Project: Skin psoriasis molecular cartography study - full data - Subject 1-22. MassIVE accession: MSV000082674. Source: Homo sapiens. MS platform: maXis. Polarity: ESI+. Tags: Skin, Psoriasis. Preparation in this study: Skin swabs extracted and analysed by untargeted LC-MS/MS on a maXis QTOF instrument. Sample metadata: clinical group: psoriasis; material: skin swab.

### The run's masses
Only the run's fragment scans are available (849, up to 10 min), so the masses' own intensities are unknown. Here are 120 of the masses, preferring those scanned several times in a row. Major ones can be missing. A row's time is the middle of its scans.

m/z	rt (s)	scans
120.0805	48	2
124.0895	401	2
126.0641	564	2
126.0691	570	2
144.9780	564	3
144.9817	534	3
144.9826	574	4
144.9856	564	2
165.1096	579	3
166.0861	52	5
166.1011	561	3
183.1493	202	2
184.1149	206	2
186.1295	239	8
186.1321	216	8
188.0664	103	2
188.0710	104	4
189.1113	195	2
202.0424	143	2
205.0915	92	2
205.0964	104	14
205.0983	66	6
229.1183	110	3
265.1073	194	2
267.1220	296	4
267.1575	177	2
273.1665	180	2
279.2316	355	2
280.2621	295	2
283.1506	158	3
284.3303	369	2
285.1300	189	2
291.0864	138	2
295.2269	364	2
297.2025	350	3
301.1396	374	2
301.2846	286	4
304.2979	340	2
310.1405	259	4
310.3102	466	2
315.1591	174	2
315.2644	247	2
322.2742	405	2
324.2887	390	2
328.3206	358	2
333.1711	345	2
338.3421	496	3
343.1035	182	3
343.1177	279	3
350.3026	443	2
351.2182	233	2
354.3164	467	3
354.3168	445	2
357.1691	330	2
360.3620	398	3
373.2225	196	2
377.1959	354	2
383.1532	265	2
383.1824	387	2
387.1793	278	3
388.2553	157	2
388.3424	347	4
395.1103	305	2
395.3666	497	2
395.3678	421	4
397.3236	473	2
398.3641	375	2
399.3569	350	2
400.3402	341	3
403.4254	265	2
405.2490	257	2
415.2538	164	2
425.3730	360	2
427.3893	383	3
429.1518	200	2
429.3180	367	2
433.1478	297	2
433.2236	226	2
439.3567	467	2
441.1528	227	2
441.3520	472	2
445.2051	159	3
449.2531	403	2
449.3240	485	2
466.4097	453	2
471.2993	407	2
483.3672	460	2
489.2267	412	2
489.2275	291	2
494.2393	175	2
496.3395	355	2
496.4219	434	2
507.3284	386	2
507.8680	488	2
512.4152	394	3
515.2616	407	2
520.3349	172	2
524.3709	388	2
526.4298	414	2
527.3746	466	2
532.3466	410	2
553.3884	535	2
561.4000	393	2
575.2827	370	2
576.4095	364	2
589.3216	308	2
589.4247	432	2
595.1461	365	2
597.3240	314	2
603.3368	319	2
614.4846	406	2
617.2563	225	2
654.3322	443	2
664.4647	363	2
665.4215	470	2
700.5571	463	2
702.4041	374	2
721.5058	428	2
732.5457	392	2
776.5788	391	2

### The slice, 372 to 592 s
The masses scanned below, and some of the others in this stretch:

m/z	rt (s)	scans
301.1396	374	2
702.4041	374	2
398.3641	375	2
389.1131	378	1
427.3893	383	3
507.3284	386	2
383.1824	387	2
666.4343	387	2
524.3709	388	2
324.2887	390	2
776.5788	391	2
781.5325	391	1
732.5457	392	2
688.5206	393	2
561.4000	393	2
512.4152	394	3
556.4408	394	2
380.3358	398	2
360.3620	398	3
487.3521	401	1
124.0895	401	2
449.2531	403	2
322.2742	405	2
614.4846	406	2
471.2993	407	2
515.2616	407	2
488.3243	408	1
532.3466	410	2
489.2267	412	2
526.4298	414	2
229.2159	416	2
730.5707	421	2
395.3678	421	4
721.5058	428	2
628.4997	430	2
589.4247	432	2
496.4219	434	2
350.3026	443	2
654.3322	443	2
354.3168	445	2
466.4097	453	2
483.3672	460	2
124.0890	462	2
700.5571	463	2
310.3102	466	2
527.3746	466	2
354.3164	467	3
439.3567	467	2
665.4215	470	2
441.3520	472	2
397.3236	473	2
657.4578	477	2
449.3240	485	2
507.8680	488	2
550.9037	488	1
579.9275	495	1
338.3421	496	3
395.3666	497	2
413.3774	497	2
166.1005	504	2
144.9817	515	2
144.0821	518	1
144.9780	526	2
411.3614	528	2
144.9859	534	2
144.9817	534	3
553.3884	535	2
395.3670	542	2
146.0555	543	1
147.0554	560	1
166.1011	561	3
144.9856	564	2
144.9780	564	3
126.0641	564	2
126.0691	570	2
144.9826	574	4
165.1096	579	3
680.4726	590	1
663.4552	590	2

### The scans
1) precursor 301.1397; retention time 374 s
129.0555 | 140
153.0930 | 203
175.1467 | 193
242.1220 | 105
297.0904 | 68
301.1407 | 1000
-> Ion formula probably C16H22NaO4+. This scan alone may not settle the call.

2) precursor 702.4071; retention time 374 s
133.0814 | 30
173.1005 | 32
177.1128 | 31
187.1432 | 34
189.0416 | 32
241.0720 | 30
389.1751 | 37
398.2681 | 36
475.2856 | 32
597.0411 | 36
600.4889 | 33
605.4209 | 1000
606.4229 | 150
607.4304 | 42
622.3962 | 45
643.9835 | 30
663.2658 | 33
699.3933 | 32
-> Ion formula probably C30H65NNaO13S+. This ion alone may not settle the call. (p = 0.64).
Peak formulas, by exact mass:
- 605.4209 C30H62NaO10+ (H3NO3S lost)
- 622.3962 C29H61NNaO9S+ (CH4O4 lost)

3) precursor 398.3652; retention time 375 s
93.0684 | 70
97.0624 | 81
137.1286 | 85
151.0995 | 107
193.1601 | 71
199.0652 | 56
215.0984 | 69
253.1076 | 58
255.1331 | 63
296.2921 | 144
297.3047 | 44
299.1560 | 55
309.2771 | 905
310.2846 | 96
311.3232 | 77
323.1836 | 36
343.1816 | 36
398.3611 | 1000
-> Ion formula probably C24H48NO3+. This scan alone may not settle the call. (p = 0.89).
Peak formulas, by exact mass:
- 151.0995 C9H13NO+•
- 309.2771 C20H37O2+ (C4H11NO lost)
- 398.3611 precursor

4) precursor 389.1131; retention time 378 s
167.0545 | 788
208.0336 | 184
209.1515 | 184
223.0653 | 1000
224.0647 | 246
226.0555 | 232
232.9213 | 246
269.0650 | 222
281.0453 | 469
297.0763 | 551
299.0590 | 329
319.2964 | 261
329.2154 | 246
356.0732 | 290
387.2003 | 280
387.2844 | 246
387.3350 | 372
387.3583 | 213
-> Reads as siloxane background ion. (p = 0.81)

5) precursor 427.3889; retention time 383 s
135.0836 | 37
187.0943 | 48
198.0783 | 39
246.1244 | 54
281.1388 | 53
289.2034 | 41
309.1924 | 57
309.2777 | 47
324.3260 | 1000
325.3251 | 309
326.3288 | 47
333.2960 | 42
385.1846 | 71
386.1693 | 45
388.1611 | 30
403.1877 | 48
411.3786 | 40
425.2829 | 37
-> [M+H]+ of C25H50N2O3; a weak lead is carboxymethyl-dimethyl-[3-(octadecanoylamino)propyl]azanium, CCCCCCCCCCCCCCCCCC(=O)NCCC[N+](C)(C)CC(=O)[O-] or something close to it. This scan alone may not settle the call. (p = 0.55).
Peak formulas, by exact mass:
- 309.2777 C20H37O2+ (C5H14N2O lost)
- 324.3260 C21H42NO+ (C4H9NO2 lost)

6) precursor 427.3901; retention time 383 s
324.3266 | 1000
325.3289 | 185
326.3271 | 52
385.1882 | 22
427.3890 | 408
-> [M+H]+ of C25H50N2O3; a weak lead is carboxymethyl-dimethyl-[3-(octadecanoylamino)propyl]azanium, CCCCCCCCCCCCCCCCCC(=O)NCCC[N+](C)(C)CC(=O)[O-] or something close to it. This scan alone may not settle the call. (p = 0.55).
Peak formulas, by exact mass:
- 324.3266 C21H42NO+ (C4H9NO2 lost)
- 427.3890 precursor

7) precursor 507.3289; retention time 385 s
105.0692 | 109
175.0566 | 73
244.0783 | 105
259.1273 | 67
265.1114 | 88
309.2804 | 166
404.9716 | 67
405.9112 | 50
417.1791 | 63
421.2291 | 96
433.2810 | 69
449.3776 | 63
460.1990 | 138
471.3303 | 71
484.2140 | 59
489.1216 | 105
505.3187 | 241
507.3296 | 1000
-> Ion formula probably C27H48NaO7+. This ion alone may not settle the call.

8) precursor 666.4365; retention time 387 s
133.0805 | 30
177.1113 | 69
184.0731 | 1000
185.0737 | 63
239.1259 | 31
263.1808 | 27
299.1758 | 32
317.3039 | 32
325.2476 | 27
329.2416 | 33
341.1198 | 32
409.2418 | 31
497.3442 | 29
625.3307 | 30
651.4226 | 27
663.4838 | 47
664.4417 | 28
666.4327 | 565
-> Ion formula probably C33H65NO10P+. (p = 0.65).
Peak formulas, by exact mass:
- 177.1113 C8H17O4+
- 184.0731 C5H15NO4P+
- 666.4327 precursor

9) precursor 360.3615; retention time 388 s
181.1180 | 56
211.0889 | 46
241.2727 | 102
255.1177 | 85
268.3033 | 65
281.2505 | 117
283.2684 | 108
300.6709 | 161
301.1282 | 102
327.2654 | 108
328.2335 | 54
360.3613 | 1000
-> Ion formula probably C25H46N+.

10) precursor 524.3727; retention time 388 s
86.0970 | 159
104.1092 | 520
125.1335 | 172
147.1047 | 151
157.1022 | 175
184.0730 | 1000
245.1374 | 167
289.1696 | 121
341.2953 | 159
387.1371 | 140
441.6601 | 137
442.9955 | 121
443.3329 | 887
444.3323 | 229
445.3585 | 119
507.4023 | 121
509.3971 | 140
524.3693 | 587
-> Ion formula probably C26H55NO7P+.

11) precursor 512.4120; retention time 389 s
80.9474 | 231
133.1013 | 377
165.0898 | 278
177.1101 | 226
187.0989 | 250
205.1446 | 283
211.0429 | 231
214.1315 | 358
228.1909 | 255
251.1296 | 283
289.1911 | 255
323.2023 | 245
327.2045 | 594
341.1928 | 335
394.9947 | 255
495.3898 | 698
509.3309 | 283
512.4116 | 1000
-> The ion is C26H58NO8+. This scan alone may not settle the call.

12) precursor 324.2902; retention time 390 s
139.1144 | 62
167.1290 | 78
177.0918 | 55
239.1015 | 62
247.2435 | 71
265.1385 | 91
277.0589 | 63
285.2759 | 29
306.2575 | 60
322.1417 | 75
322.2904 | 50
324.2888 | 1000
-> The ion is C20H38NO2+. This scan alone may not settle the call.

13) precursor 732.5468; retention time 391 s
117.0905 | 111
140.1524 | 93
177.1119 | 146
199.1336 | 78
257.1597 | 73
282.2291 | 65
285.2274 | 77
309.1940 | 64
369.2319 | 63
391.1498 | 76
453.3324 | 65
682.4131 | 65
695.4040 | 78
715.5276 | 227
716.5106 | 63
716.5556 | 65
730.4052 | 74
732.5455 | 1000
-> Ion formula probably C36H78NO13+. This scan alone may not settle the call.

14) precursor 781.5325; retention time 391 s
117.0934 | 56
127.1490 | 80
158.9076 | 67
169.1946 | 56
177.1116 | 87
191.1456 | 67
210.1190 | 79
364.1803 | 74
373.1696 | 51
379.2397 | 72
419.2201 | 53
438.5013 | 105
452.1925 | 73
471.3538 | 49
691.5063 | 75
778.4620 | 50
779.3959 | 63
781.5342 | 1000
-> Small ions: 169.1946 C12H25+, 127.1490 C9H19+.

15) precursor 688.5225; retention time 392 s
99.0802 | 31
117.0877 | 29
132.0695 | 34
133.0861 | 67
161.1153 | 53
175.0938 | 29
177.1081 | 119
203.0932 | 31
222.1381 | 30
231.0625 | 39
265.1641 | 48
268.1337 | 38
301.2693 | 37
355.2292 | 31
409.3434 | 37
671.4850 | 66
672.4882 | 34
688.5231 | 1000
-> Ion formula probably C34H74NO12+. This scan alone may not settle the call.

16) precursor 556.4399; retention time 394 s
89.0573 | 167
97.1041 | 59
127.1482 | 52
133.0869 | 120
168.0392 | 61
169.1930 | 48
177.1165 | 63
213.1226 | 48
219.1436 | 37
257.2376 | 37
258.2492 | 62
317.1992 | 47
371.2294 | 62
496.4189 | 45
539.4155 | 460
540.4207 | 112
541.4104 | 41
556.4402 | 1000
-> Ion formula probably C32H62NO4S+.

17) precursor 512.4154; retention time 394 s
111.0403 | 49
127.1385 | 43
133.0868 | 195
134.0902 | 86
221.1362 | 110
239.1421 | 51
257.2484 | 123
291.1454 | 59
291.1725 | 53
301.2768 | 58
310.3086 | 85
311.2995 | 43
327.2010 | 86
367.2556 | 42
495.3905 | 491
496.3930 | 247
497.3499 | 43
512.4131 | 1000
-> [M+NH4]+ of C26H54O8; probably Dodecylheptaglycol, CCCCCCCCCCCCOCCOCCOCCOCCOCCOCCOCCO or a near isomer. (p = 0.71).
Peak formulas, by exact mass:
- 133.0868 C6H13O3+
- 257.2484 C16H33O2+
- 327.2010 C14H31O8+ (C12H27N lost)
- 495.3905 C26H55O8+ (NH3 lost)
- 512.4131 precursor

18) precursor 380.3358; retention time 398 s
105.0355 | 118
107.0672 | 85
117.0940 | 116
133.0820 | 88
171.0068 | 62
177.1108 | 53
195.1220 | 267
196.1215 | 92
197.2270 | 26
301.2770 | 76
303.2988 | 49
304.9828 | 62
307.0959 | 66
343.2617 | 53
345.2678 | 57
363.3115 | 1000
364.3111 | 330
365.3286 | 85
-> [M+NH4]+ of C20H42O5; probably 3,6,9,12-Tetraoxatetracosan-1-ol, CCCCCCCCCCCCOCCOCCOCCOCCO or a near isomer. This scan alone may not settle the call. (p = 0.76).
Peak formulas, by exact mass:
- 195.1220 C8H19O5+ (C12H27N lost)
- 363.3115 C20H43O5+ (NH3 lost)

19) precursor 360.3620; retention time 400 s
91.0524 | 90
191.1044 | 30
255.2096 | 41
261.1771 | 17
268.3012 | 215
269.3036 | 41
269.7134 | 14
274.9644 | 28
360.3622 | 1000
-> The ion is C25H46N+. This scan alone may not settle the call.

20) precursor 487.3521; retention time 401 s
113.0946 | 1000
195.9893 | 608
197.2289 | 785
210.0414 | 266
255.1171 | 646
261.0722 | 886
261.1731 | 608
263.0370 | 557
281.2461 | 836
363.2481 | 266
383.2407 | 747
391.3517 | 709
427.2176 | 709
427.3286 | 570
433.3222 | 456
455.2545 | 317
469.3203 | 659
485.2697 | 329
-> Precursor loses 3 H2O to 433.3222, C2H4O2 to 427.3286.

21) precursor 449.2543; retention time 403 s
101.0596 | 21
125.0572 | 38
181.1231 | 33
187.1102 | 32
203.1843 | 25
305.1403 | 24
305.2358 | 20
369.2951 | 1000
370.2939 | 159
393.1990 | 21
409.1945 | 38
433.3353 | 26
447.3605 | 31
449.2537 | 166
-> [M+Na]+ of C20H42O7S; probably 2-[2-(2-tetradecoxyethoxy)ethoxy]ethyl hydrogen sulfate, CCCCCCCCCCCCCCOCCOCCOCCOS(=O)(=O)O or a near isomer. (p = 0.77). Likely class: Organic sulfuric acids and derivatives.
Peak formulas, by exact mass:
- 369.2951 C20H42NaO4+ (SO3 lost)
- 449.2537 precursor

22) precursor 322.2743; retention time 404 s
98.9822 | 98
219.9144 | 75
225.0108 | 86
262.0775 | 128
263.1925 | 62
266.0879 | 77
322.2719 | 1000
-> Ion formula probably C20H36NO2+.

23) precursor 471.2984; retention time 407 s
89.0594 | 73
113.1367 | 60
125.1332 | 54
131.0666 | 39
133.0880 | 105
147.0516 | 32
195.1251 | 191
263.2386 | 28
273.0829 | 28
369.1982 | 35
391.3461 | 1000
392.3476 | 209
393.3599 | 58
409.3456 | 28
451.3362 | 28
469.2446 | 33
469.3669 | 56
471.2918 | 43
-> Ion formula probably C22H47O8S+. This scan alone may not settle the call. Much of the strong signal is not assigned to this ion.

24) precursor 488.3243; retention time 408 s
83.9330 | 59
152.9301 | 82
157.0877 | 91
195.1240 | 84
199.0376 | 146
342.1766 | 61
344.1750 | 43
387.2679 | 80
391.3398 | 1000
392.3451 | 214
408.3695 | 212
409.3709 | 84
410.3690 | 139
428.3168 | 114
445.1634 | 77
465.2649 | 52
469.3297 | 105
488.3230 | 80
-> [M+NH4]+ of C22H46O8S; a weak lead is CCCCCCCCCCCCCCOCCOCCOCCOCCOS(=O)(=O)O or something close to it. This ion alone may not settle the call. (p = 0.57).
Peak formulas, by exact mass:
- 195.1240 C8H19O5+
- 344.1750 C13H30NO7S+ (C9H20O lost)
- 391.3398 C22H47O5+ (H3NO3S lost)
- 488.3230 precursor

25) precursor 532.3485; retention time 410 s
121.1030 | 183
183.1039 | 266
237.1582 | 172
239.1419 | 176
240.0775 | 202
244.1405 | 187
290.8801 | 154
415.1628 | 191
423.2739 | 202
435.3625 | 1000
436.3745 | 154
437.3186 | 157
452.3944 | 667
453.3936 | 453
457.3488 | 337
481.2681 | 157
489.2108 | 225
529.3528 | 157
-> Ion formula probably C24H54NO9S+. This scan alone may not settle the call.

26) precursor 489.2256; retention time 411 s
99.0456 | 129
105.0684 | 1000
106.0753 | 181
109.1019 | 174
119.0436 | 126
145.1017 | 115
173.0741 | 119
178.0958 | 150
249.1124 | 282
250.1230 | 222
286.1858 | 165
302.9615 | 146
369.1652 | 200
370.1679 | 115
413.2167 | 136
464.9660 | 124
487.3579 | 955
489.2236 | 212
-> Ion formula probably C30H33O6+. This ion alone may not settle the call. Much of the strong signal is not assigned to this ion.

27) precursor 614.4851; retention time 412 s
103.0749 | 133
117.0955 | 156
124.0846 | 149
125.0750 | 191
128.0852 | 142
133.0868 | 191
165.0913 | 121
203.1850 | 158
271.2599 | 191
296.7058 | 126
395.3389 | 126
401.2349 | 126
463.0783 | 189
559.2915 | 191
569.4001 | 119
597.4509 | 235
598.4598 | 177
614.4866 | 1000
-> Ion formula probably C31H68NO10+. This scan alone may not settle the call.

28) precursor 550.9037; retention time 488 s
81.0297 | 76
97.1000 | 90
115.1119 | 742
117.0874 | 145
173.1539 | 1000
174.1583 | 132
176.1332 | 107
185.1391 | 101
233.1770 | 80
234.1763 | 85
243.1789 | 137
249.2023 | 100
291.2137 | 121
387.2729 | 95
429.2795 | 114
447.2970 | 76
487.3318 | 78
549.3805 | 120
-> Small ions: 97.1000 C7H13+.

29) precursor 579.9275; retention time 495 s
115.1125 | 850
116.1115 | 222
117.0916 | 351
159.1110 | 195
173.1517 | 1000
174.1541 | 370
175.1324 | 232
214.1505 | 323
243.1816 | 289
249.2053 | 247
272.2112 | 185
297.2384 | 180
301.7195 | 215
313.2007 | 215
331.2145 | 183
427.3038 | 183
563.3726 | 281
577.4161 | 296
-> Small ions: 117.0916 C6H13O2+, 115.1125 C7H15O+.

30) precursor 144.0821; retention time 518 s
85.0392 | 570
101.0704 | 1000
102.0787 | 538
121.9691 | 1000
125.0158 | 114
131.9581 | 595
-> Not annotated.

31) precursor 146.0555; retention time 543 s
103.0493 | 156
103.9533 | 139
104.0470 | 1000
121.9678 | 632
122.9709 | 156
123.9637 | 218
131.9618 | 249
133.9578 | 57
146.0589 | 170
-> Ion formula probably C4H8N3O3+.

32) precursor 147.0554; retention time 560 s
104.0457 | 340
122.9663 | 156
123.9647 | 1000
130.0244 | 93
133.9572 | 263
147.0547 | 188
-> Ion formula probably C8H7N2O+. Much of the strong signal is not assigned to this ion.

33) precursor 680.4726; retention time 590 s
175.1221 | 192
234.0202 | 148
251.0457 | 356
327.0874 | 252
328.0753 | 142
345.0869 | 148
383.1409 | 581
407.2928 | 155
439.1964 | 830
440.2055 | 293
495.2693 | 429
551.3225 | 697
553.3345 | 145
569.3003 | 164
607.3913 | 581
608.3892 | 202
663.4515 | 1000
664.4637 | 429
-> The ion is C42H67NO4P+.

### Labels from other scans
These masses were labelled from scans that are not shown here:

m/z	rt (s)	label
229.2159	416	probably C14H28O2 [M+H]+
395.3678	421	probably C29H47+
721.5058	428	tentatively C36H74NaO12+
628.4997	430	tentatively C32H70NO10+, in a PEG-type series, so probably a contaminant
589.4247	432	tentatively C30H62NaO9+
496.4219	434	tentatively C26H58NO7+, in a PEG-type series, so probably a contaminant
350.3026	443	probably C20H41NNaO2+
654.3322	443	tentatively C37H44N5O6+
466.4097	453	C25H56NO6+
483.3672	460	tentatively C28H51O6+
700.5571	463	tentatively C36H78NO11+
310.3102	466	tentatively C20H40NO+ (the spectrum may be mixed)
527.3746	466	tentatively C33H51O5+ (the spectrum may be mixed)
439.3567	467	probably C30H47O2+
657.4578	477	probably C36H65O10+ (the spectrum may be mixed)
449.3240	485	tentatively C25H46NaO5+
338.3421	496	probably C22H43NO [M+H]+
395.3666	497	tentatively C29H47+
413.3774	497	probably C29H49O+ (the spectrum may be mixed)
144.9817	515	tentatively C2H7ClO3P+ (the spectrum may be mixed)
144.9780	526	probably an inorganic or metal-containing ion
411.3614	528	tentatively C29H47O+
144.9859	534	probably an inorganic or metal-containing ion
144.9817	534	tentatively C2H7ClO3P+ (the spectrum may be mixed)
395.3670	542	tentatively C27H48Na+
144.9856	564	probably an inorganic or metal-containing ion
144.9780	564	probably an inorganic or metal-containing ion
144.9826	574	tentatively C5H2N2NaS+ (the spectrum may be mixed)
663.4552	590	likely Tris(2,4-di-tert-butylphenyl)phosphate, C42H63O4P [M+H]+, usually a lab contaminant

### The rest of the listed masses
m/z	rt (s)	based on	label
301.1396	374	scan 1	tentatively C16H22NaO4+
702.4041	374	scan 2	tentatively C30H65NNaO13S+
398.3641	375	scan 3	tentatively C24H48NO3+
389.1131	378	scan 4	probably a siloxane background ion
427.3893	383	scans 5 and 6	tentatively carboxymethyl-dimethyl-[3-(octadecanoylamino)propyl]azanium or an isomer, C25H50N2O3 [M+H]+, usually a lab contaminant
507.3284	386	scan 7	tentatively C27H48NaO7+
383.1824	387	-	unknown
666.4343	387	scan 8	tentatively C33H65NO10P+
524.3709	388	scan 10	tentatively C26H55NO7P+
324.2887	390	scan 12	probably C20H38NO2+
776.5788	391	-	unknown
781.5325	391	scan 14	unknown
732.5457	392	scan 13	tentatively C36H78NO13+
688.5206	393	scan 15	tentatively C34H74NO12+
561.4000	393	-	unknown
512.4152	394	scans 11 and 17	likely Dodecylheptaglycol or an isomer, C26H54O8 [M+NH4]+, usually a lab contaminant
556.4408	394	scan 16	tentatively C32H62NO4S+, in a PEG-type series, so probably a contaminant
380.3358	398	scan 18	likely 3,6,9,12-Tetraoxatetracosan-1-ol or an isomer, C20H42O5 [M+NH4]+, usually a lab contaminant
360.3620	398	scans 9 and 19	tentatively C25H46N+
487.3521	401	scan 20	unknown
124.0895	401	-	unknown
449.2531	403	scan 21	likely 2-[2-(2-tetradecoxyethoxy)ethoxy]ethyl hydrogen sulfate or an isomer, C20H42O7S [M+Na]+, usually a lab contaminant
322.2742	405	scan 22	tentatively C20H36NO2+
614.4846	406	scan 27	tentatively C31H68NO10+
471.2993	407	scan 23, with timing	probably [M+H]+ of the molecule that gives 488.3243 (tentatively CCCCCCCCCCCCCCOCCOCCOCCOCCOS(=O)(=O)O or an isomer), usually a lab contaminant
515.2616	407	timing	probably [M+2Na-H]+ of the molecule that gives 488.3243 (tentatively CCCCCCCCCCCCCCOCCOCCOCCOCCOS(=O)(=O)O or an isomer), usually a lab contaminant
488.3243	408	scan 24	tentatively CCCCCCCCCCCCCCOCCOCCOCCOCCOS(=O)(=O)O or an isomer, C22H46O8S [M+NH4]+, usually a lab contaminant
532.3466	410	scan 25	tentatively C24H54NO9S+
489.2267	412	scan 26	tentatively C30H33O6+ (the spectrum may be mixed)
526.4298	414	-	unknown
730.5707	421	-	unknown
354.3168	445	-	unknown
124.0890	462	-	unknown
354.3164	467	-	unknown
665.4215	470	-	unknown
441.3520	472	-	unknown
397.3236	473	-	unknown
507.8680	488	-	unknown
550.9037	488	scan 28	unknown
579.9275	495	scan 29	unknown
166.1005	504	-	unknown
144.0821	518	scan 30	unknown
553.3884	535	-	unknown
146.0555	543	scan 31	tentatively C4H8N3O3+
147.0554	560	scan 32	tentatively C8H7N2O+ (the spectrum may be mixed)
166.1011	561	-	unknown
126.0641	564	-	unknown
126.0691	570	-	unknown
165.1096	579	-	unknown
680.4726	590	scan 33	probably C42H67NO4P+

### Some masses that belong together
- At 408 s, 3 masses probably come from one molecule, tentatively CCCCCCCCCCCCCCOCCOCCOCCOCCOS(=O)(=O)O or an isomer (C22H46O8S), usually a lab contaminant: 488.3243 [M+NH4]+, 471.2993 [M+H]+ and 515.2616 [M+2Na-H]+.